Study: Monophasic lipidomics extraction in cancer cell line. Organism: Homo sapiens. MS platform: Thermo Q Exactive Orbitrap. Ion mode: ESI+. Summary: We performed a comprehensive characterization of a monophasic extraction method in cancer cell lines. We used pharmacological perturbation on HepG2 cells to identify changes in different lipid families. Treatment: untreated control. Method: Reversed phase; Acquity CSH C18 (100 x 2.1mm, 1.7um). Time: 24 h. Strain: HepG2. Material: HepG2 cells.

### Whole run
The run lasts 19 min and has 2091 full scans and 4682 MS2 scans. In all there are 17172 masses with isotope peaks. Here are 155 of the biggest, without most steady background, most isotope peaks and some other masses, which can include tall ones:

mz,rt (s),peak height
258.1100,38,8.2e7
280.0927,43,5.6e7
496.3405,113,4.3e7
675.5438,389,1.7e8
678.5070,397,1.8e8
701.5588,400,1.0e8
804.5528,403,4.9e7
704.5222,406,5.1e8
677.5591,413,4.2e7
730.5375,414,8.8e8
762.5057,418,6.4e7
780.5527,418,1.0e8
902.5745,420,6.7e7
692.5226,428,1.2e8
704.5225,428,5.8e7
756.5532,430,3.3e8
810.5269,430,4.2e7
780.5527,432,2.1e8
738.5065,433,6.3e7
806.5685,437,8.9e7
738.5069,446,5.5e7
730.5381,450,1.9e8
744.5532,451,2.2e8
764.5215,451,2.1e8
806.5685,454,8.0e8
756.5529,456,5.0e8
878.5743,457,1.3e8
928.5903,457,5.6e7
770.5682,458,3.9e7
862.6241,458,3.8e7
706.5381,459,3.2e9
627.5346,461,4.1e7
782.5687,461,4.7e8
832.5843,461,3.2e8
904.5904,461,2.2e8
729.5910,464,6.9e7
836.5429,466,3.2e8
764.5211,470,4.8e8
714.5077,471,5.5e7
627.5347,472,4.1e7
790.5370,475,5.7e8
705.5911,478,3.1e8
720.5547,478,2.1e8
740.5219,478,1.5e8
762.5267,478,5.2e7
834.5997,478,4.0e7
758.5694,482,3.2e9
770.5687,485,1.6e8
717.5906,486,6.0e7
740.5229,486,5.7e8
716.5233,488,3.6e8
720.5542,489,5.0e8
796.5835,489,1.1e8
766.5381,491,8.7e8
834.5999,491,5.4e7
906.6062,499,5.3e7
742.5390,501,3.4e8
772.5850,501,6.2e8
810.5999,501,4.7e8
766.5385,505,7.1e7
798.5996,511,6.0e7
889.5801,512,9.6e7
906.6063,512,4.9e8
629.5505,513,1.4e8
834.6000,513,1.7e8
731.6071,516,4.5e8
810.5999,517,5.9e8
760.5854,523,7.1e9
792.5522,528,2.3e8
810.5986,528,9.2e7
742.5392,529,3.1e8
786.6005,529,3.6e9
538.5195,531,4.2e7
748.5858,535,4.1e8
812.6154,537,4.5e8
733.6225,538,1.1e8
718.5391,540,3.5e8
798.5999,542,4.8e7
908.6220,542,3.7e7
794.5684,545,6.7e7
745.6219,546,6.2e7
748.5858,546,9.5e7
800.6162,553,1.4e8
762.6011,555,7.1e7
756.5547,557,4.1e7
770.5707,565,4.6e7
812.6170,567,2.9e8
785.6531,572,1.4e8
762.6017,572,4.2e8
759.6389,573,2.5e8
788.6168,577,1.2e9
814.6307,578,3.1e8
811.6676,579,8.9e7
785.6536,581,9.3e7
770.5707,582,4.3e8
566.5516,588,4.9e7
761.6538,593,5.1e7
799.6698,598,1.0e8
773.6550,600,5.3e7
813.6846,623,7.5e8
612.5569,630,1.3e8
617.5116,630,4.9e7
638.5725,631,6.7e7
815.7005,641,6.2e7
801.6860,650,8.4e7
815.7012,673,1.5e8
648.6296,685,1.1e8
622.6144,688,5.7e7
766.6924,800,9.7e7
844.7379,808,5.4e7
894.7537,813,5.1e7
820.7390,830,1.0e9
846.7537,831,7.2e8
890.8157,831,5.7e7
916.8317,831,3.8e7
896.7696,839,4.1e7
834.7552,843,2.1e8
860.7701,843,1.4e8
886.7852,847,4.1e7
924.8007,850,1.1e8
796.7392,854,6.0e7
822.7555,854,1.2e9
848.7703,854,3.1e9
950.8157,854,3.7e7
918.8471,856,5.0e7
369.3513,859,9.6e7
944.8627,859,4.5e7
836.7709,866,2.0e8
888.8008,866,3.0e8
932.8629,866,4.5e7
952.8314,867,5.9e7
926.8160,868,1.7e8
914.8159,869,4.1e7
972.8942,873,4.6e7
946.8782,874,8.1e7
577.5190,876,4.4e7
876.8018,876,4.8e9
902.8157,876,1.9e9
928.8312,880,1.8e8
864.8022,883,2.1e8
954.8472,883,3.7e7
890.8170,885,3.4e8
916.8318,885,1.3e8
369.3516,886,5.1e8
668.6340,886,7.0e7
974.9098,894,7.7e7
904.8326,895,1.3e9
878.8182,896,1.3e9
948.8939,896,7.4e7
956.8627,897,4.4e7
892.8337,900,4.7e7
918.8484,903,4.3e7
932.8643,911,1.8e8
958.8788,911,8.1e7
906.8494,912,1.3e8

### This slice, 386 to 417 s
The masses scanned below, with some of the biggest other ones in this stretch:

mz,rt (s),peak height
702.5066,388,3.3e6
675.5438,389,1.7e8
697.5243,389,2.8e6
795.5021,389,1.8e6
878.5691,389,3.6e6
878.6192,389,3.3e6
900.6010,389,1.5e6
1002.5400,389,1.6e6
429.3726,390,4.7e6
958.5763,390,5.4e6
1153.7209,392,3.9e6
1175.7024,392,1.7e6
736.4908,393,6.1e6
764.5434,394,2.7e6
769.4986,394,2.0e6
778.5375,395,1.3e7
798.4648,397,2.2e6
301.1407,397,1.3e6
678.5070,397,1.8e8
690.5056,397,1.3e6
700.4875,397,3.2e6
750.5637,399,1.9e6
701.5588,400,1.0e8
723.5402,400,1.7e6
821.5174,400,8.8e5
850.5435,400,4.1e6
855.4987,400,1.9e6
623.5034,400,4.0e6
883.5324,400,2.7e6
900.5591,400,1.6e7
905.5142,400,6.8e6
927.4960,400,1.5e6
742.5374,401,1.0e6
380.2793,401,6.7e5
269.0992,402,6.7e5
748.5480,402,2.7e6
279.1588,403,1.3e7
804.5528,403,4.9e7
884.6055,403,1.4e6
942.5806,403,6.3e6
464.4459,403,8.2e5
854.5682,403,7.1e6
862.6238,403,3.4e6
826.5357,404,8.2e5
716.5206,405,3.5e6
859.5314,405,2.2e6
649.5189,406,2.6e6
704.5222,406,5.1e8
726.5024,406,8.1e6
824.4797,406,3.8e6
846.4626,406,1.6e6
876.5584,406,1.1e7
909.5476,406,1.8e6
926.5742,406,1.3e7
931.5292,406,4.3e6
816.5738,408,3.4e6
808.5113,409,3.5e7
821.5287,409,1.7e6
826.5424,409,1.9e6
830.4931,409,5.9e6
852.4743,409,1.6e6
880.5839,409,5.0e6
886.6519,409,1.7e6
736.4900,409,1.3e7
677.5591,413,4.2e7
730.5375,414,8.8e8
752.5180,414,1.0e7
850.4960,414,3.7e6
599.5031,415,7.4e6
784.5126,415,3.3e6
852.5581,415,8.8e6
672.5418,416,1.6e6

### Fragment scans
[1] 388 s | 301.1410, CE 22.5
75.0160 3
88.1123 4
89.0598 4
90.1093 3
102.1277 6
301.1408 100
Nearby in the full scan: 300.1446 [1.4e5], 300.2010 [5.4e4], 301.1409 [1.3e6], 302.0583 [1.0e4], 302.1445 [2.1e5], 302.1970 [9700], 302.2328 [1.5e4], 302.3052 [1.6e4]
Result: Composition C16H22NaO4+; not identified further. Another ion of the same compound would help confirm this.

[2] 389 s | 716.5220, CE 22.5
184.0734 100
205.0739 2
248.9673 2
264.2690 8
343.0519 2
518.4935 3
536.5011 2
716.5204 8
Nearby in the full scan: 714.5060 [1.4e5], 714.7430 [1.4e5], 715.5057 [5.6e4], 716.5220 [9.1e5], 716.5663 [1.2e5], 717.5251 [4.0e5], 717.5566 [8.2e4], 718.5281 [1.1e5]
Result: Composition C39H75NO8P+; not identified further.
Fragment ions: 716.5204 C39H75NO8P+ (precursor) | 264.2690 C18H34N+ | 184.0734 C5H15NO4P+

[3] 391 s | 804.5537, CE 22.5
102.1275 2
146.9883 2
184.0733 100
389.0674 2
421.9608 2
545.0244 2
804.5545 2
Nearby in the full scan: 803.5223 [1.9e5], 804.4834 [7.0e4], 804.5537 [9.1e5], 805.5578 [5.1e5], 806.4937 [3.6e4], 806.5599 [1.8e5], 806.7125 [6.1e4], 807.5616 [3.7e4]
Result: [M+H]+ of PC 38:7, C46H78NO8P (rule-based lipid annotation).
Fragment ions: 804.5545 C46H79NO8P+ (precursor) | 184.0733 C5H15NO4P+

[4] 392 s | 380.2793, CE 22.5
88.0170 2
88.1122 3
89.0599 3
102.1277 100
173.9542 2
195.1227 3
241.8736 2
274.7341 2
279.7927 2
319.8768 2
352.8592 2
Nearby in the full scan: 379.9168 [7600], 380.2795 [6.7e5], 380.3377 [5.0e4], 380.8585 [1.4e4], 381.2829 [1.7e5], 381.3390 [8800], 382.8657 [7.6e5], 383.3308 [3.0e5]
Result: Ion formula probably C22H38NO4+. A better scan would help confirm this.
Fragment ions: 102.1277 C6H16N+

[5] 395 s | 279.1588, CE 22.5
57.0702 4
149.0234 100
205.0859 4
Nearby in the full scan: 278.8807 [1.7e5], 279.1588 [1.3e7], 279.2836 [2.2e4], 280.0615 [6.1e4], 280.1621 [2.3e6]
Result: Likely formula C16H22O4 ([M+H]+, ion C16H23O4+). Likely class: Benzene and substituted derivatives.
Fragment ions: 149.0234 C8H5O3+
Candidates for C16H22O4 [M+H]+, with the chance of each: Dibutyl phthalate, CCCCOC(=O)c1ccccc1C(=O)OCCCC: 44% | Diisobutyl phthalate, CC(C)COC(=O)c1ccccc1C(=O)OCC(C)C: 7% | Butyl isobutyl phthalate, CCCCOC(=O)c1ccccc1C(=O)OCC(C)C: 5% | Octyl hydrogen phthalate, CCCCCCCCOC(=O)c1ccccc1C(=O)O: 4% | none of these: 40%

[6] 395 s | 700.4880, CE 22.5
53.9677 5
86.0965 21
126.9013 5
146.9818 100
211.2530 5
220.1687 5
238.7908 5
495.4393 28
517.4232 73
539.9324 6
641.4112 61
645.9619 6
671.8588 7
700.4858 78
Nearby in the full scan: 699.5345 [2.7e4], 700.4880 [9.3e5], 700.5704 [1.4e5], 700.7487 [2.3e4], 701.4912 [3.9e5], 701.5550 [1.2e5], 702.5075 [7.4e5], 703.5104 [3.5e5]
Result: Likely formula C36H72NO8P ([M+Na]+, ion C36H72NNaO8P+). Likely class: Glycerophospholipids.
Fragment ions: 700.4858 C36H72NNaO8P+ (precursor) | 220.1687 C14H22NO+ | 146.9818 C2H5NaO4P+ | 86.0965 C5H12N+

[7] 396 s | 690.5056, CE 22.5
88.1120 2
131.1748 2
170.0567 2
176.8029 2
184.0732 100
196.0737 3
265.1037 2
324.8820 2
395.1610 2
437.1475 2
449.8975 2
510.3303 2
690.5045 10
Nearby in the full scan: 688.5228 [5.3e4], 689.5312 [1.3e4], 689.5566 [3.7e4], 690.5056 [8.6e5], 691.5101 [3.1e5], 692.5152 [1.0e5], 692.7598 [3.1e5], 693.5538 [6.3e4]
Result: PC 29:1, C37H72NO8P, [M+H]+; phosphatidylcholine by its class-specific fragments.
Fragment ions: 690.5045 C37H73NO8P+ (precursor) | 184.0732 C5H15NO4P+

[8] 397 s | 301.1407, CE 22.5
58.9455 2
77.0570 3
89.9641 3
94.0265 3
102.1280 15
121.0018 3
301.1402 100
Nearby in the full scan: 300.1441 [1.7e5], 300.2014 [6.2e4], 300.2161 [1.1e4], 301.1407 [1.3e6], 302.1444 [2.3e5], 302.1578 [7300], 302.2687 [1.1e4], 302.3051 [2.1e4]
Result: Composition C16H22NaO4+; not identified further. Another ion of the same compound would help confirm this.

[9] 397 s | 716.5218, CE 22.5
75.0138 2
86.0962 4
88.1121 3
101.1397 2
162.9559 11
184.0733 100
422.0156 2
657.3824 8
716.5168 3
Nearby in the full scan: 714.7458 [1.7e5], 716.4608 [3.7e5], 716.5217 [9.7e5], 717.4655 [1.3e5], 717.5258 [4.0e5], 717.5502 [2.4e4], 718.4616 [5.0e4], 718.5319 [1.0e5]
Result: Ion formula probably C39H75NO8P+.
Fragment ions: 716.5168 C39H75NO8P+ (precursor) | 184.0733 C5H15NO4P+

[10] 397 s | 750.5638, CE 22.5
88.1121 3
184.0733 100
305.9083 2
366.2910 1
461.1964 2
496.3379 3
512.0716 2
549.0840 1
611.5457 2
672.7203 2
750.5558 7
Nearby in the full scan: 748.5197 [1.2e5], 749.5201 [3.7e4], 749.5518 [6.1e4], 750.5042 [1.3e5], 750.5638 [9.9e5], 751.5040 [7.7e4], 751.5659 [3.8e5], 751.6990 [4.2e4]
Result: Likely formula C40H80NO9P ([M+H]+, ion C40H81NO9P+). Likely class: Glycerophospholipids. A better scan would help confirm this.
Fragment ions: 750.5558 C40H81NO9P+ (precursor) | 184.0733 C5H15NO4P+

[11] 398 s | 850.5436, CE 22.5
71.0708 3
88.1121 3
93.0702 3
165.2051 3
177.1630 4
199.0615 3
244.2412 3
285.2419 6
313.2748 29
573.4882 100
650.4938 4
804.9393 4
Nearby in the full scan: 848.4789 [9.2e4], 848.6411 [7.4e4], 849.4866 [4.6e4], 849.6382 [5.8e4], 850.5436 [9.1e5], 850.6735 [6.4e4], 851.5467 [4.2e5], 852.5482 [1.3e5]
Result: Fragments are those of a phosphatidylinositol. Mass fits PI 34:3, C43H77O13P, as [M+NH4]+.
Fragment ions: 573.4882 C37H65O4+ | 313.2748 C19H37O3+ | 285.2419 C17H33O3+

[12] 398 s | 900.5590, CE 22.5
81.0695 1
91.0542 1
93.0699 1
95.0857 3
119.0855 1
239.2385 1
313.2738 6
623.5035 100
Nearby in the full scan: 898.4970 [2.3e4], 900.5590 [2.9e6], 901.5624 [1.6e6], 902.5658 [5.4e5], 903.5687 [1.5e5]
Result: Lipid: PI 38:6 (C47H79O13P, [M+NH4]+).
Fragment ions: 313.2738 C19H37O3+

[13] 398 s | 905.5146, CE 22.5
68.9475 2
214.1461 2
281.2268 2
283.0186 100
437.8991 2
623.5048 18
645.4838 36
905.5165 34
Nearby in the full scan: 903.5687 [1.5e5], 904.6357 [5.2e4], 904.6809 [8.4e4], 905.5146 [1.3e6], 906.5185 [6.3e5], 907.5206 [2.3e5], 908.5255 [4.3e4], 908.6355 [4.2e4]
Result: Appears at about the same time as scan 12, and the two masses fit one molecule, C47H79O13P, as [M+NH4]+ there and [M+Na]+ here. Lipid PI 38:6 (C47H79O13P, [M+Na]+); chains and positions are not fixed.
Fragment ions: 905.5165 C47H79NaO13P+ (precursor) | 623.5048 C41H67O4+ | 283.0186 C6H13NaO9P+

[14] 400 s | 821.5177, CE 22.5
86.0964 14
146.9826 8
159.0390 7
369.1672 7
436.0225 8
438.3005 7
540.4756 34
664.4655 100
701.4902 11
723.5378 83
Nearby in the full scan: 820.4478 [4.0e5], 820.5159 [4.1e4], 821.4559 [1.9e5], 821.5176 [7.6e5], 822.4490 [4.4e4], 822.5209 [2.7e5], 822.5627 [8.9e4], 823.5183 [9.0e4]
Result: Losses from the precursor: H3PO4 to 723.5378. By mass alone: 86.0964 C5H12N+.

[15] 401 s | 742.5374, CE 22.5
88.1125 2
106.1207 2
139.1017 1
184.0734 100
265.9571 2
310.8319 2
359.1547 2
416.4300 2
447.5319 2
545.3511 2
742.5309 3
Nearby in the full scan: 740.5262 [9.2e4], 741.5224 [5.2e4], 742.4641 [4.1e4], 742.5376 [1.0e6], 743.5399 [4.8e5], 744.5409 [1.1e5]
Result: Ion formula probably C41H77NO8P+.
Fragment ions: 742.5309 C41H77NO8P+ (precursor) | 184.0734 C5H15NO4P+

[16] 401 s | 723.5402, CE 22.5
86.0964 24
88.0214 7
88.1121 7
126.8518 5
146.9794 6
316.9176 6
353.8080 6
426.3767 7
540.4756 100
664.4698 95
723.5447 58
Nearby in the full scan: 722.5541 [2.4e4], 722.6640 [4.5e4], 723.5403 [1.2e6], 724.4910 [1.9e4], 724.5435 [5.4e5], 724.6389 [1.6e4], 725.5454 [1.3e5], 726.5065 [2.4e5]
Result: Lipid SM 34:2;O2 (C39H77N2O6P, [M+Na]+); chains and positions are not fixed.
Fragment ions: 723.5447 C39H77N2NaO6P+ (precursor) | 664.4698 C36H68NNaO6P+ (loss of C3H9N) | 88.1121 C5H14N+ | 86.0964 C5H12N+

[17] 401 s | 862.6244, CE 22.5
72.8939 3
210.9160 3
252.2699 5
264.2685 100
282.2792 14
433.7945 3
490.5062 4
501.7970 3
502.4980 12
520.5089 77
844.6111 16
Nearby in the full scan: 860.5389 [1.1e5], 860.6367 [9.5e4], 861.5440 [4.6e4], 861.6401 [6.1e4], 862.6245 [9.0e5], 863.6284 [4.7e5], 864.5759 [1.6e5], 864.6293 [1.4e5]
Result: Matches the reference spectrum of Hex2Cer 18:1;O2/16:0: C46H87NO13, ion [M+H]+.
Fragment ions: 520.5089 C34H66NO2+ | 282.2792 C18H36NO+ | 264.2685 C18H34N+ | 252.2699 C17H34N+

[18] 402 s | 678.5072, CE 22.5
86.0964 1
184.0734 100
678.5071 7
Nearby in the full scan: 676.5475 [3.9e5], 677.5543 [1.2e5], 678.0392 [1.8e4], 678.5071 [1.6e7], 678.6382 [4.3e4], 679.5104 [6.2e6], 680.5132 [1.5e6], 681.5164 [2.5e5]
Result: Elutes with scan 6, and the two masses fit one molecule, C36H72NO8P, as [M+Na]+ there and [M+H]+ here. The ion is then C36H73NO8P+.
Fragment ions: 678.5071 C36H73NO8P+ (precursor) | 184.0734 C5H15NO4P+

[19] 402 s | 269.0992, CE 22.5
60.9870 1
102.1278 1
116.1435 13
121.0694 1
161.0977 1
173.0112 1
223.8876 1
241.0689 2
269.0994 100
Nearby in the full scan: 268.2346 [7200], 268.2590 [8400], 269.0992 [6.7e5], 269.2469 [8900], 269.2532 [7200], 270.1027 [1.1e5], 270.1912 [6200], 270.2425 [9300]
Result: Losses from the precursor: C2H4 to 241.0689.

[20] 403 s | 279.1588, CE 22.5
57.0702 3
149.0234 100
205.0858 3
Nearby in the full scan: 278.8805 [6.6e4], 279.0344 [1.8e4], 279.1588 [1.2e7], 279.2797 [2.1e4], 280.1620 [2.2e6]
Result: Likely formula C16H22O4 ([M+H]+, ion C16H23O4+).
Fragment ions: 149.0234 C8H5O3+
Candidates for C16H22O4 [M+H]+, with the chance of each: Dibutyl phthalate, CCCCOC(=O)c1ccccc1C(=O)OCCCC: 44% | Diisobutyl phthalate, CC(C)COC(=O)c1ccccc1C(=O)OCC(C)C: 8% | Butyl isobutyl phthalate, CCCCOC(=O)c1ccccc1C(=O)OCC(C)C: 5% | Octyl hydrogen phthalate, CCCCCCCCOC(=O)c1ccccc1C(=O)O: 4% | none of these: 39%

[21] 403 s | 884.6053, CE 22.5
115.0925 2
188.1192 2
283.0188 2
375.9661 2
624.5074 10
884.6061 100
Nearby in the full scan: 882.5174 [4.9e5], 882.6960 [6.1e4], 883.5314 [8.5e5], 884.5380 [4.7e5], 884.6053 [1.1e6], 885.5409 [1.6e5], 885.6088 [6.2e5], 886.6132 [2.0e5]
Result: Comes out with scan 17, and together they fit one molecule, C46H87NO13, as [M+H]+ there and [M+Na]+ here. Tentatively the lipid Hex2Cer 34:1;O2 (C46H87NO13, [M+Na]+). Another ion of the same compound would help confirm this.
Fragment ions: 884.6061 C46H87NNaO13+ (precursor) | 624.5074 C33H70NO9+ | 188.1192 C13H16O+•

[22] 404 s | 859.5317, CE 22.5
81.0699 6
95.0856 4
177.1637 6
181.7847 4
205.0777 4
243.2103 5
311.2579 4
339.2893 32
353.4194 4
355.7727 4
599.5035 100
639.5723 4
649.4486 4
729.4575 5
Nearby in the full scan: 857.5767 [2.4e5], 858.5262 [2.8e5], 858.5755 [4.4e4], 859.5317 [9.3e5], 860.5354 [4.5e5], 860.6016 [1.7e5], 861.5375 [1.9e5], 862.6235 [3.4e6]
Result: Likely formula C45H79O13P ([M+H]+, ion C45H80O13P+).
Fragment ions: 639.5723 C43H75O3+ | 599.5035 C39H67O4+ | 339.2893 C21H39O3+ | 311.2579 C19H35O3+ | 243.2103 C18H27+ | 177.1637 C13H21+ | 95.0856 C7H11+ | 81.0699 C6H9+

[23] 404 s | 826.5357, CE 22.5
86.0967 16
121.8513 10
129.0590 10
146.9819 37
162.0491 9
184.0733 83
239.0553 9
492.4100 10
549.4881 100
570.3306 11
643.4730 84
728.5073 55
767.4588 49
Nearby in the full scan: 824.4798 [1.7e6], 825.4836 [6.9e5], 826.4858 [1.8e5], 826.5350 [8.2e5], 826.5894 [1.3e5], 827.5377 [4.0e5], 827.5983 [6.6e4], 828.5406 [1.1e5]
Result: Lipid PC 38:7 (C46H78NO8P, [M+Na]+); chains and positions are not fixed. Another ion of the same compound would help confirm this.
Fragment ions: 767.4588 C43H69NaO8P+ (loss of C3H9N) | 570.3306 C31H50NNaO5P+ | 146.9819 C2H5NaO4P+ | 86.0967 C5H12N+

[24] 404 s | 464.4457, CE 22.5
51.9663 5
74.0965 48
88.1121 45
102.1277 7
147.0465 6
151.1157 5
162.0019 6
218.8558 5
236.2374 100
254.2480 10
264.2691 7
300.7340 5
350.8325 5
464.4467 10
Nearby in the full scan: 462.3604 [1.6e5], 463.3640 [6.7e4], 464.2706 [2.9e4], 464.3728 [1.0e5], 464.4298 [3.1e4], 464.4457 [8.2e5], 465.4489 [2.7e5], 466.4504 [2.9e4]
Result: Ion formula probably C30H58NO2+. Another ion of the same compound would help confirm this.
Fragment ions: 464.4467 C30H58NO2+ (precursor) | 264.2691 C18H34N+ | 254.2480 C16H32NO+ | 236.2374 C16H30N+ | 102.1277 C6H16N+ | 88.1121 C5H14N+ | 74.0965 C4H12N+

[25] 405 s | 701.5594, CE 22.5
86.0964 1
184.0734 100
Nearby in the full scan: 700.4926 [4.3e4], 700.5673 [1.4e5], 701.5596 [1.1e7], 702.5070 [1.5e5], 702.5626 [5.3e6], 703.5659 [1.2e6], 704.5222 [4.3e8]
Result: Comes out with scan 16, and the two masses fit one molecule, C39H77N2O6P, as [M+Na]+ there and [M+H]+ here. Lipid SM 34:2;O2 (C39H77N2O6P, [M+H]+); chains and positions are not fixed.
Fragment ions: 184.0734 C5H15NO4P+

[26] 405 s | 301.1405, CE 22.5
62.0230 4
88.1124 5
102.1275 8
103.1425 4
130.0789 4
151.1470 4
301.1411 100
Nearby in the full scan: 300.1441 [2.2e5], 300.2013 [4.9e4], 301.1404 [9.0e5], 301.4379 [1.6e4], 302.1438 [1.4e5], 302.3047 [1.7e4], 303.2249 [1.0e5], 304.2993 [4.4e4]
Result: Composition C16H22NaO4+; not identified further. Another ion of the same compound would help confirm this.

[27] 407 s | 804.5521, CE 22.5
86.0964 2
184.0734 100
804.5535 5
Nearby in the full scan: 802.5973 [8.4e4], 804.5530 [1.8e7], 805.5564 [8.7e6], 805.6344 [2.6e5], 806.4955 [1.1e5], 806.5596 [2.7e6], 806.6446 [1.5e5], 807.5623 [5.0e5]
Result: Lipid PC 38:7 (C46H78NO8P, [M+H]+); chains and positions are not fixed.
Fragment ions: 804.5535 C46H79NO8P+ (precursor) | 184.0734 C5H15NO4P+

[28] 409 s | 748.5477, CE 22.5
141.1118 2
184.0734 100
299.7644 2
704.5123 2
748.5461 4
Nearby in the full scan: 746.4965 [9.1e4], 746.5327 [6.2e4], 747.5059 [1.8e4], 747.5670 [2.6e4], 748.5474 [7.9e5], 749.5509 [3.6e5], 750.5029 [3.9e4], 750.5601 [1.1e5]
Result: Likely formula C40H78NO9P ([M+H]+, ion C40H79NO9P+).
Fragment ions: 748.5461 C40H79NO9P+ (precursor) | 184.0734 C5H15NO4P+

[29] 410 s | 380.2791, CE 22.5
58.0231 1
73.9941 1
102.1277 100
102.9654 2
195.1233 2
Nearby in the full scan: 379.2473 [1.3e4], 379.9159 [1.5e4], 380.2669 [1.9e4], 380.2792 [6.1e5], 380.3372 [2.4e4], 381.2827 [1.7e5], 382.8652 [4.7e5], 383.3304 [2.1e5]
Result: Ion formula probably C22H38NO4+.
Fragment ions: 102.1277 C6H16N+
Candidates for C22H38NO4 [M]+, with the chance of each: CCC(C)(C)C(O)(C(=O)OCC[N+](CC)(CC)CC)c1ccc(OC)cc1: 10% | none of these: 90%

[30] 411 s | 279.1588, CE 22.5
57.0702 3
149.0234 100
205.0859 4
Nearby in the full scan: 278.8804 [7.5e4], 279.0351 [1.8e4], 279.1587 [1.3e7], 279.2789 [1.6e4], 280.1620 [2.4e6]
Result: Likely formula C16H22O4 ([M+H]+, ion C16H23O4+). Likely class: Benzene and substituted derivatives.
Fragment ions: 149.0234 C8H5O3+
Candidates for C16H22O4 [M+H]+, with the chance of each: Dibutyl phthalate, CCCCOC(=O)c1ccccc1C(=O)OCCCC: 44% | Diisobutyl phthalate, CC(C)COC(=O)c1ccccc1C(=O)OCC(C)C: 9% | Butyl isobutyl phthalate, CCCCOC(=O)c1ccccc1C(=O)OCC(C)C: 6% | Octyl hydrogen phthalate, CCCCCCCCOC(=O)c1ccccc1C(=O)O: 5% | none of these: 36%

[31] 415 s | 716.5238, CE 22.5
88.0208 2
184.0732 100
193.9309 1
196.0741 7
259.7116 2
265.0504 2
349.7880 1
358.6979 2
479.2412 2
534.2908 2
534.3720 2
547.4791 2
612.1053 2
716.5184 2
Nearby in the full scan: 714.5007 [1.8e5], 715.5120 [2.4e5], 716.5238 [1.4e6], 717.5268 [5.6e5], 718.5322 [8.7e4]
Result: Ion formula probably C39H75NO8P+.
Fragment ions: 716.5184 C39H75NO8P+ (precursor) | 196.0741 C6H15NO4P+ | 184.0732 C5H15NO4P+

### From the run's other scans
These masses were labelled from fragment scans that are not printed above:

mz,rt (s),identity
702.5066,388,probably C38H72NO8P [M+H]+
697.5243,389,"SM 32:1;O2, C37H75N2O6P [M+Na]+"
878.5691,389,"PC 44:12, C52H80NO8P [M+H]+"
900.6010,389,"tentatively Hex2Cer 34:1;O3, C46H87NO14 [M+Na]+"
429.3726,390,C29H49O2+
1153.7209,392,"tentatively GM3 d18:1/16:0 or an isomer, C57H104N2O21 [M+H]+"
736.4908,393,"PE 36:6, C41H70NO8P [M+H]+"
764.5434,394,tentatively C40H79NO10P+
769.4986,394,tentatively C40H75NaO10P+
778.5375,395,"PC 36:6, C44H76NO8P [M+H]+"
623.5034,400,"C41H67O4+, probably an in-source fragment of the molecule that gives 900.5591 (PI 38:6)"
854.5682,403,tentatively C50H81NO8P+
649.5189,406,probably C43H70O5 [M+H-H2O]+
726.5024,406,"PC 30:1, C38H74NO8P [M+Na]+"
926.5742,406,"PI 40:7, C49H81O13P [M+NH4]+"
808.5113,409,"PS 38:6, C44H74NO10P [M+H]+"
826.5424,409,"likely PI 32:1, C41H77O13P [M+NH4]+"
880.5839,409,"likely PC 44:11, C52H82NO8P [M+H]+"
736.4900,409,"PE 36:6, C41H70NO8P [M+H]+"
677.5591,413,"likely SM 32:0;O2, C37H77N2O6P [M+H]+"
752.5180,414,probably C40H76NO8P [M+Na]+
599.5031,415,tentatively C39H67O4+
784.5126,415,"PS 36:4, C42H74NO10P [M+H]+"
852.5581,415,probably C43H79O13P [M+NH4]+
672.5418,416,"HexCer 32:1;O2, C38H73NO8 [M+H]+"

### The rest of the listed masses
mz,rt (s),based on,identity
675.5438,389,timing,probably [M+H]+ of the molecule that gives 697.5243 (SM 32:1;O2)
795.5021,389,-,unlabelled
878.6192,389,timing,probably [M+H]+ of the molecule that gives 900.6010 (tentatively Hex2Cer 34:1;O3)
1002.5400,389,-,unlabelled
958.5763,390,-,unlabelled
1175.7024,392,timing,probably [M+Na]+ of the molecule that gives 1153.7209 (tentatively GM3 d18:1/16:0 or an isomer)
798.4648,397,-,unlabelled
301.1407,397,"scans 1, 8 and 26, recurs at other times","probably C16H22NaO4+ (perhaps background, or a peak's tail)"
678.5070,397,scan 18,probably C36H72NO8P [M+H]+
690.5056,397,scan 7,"PC 29:1, C37H72NO8P [M+H]+"
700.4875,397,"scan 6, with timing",probably [M+Na]+ of the molecule that gives 678.5070 (C36H72NO8P)
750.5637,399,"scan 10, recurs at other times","probably C40H80NO9P [M+H]+ (perhaps background, or a peak's tail)"
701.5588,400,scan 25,"SM 34:2;O2, C39H77N2O6P [M+H]+"
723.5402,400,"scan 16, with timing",probably [M+Na]+ of the molecule that gives 701.5588 (SM 34:2;O2)
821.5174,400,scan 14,unlabelled
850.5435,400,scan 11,"PI 34:3, C43H77O13P [M+NH4]+"
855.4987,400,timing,probably [M+Na]+ of the molecule that gives 850.5435 (PI 34:3)
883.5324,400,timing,probably [M+H]+ of the molecule that gives 900.5591 (PI 38:6)
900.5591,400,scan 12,"PI 38:6, C47H79O13P [M+NH4]+"
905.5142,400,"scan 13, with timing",probably [M+Na]+ of the molecule that gives 900.5591 (PI 38:6)
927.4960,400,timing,probably [M+2Na-H]+ of the molecule that gives 900.5591 (PI 38:6)
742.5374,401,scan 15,tentatively C41H77NO8P+
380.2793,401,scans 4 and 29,tentatively C22H38NO4+
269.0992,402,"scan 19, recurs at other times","unlabelled (perhaps background, or a peak's tail)"
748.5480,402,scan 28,probably C40H78NO9P [M+H]+
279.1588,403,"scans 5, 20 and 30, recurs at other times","probably C16H22O4 [M+H]+ (perhaps background, or a peak's tail)"
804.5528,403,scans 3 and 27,"PC 38:7, C46H78NO8P [M+H]+"
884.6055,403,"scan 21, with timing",probably [M+Na]+ of the molecule that gives 862.6238 (putatively Hex2Cer 18:1;O2/16:0)
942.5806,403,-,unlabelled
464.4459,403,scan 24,tentatively C30H58NO2+
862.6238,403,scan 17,"putatively Hex2Cer 18:1;O2/16:0, C46H87NO13 [M+H]+"
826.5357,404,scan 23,"likely PC 38:7, C46H78NO8P [M+Na]+"
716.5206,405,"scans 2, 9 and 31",C39H75NO8P+
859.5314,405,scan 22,probably C45H79O13P [M+H]+
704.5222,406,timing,probably [M+H]+ of the molecule that gives 726.5024 (PC 30:1)
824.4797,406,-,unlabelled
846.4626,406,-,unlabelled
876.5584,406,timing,probably [M+NH4]+ of the molecule that gives 859.5314 (C45H79O13P)
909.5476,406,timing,probably [M+H]+ of the molecule that gives 926.5742 (PI 40:7)
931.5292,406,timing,probably [M+Na]+ of the molecule that gives 926.5742 (PI 40:7)
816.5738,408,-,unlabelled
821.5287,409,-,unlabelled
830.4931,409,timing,probably [M+Na]+ of the molecule that gives 808.5113 (PS 38:6)
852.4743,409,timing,probably [M+2Na-H]+ of the molecule that gives 808.5113 (PS 38:6)
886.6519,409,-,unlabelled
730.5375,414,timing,probably [M+H]+ of the molecule that gives 752.5180 (C40H76NO8P)
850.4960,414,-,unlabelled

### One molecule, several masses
- At 389 s, 2 masses probably come from one molecule, SM 32:1;O2 (C37H75N2O6P): 697.5243 [M+Na]+ and 675.5438 [M+H]+.
- At 389 s, 2 masses probably come from one molecule, tentatively Hex2Cer 34:1;O3 (C46H87NO14): 900.6010 [M+Na]+ and 878.6192 [M+H]+.
- At 392 s, 2 masses probably come from one molecule, tentatively GM3 d18:1/16:0 or an isomer (C57H104N2O21): 1153.7209 [M+H]+ and 1175.7024 [M+Na]+.
- At 397 s, 2 masses probably come from one molecule, C36H72NO8P: 678.5070 [M+H]+ and 700.4875 [M+Na]+.
- At 400 s, 2 masses probably come from one molecule, SM 34:2;O2 (C39H77N2O6P): 701.5588 [M+H]+ and 723.5402 [M+Na]+.
- At 400 s, 2 masses probably come from one molecule, PI 34:3 (C43H77O13P): 850.5435 [M+NH4]+ and 855.4987 [M+Na]+.
- At 400 s, 5 masses probably come from one molecule, PI 38:6 (C47H79O13P): 900.5591 [M+NH4]+, 883.5324 [M+H]+, 905.5142 [M+Na]+, 927.4960 [M+2Na-H]+ and 623.5034 fragment.
- At 403 s, 2 masses probably come from one molecule, putatively Hex2Cer 18:1;O2/16:0 (C46H87NO13): 862.6238 [M+H]+ and 884.6055 [M+Na]+.
- At 405 s, 2 masses probably come from one molecule, C45H79O13P: 859.5314 [M+H]+ and 876.5584 [M+NH4]+.
- At 406 s, 3 masses probably come from one molecule, PI 40:7 (C49H81O13P): 926.5742 [M+NH4]+, 909.5476 [M+H]+ and 931.5292 [M+Na]+.
- At 406 s, 2 masses probably come from one molecule, PC 30:1 (C38H74NO8P): 726.5024 [M+Na]+ and 704.5222 [M+H]+.
- At 409 s, 3 masses probably come from one molecule, PS 38:6 (C44H74NO10P): 808.5113 [M+H]+, 830.4931 [M+Na]+ and 852.4743 [M+2Na-H]+.
- At 414 s, 2 masses probably come from one molecule, C40H76NO8P: 752.5180 [M+Na]+ and 730.5375 [M+H]+.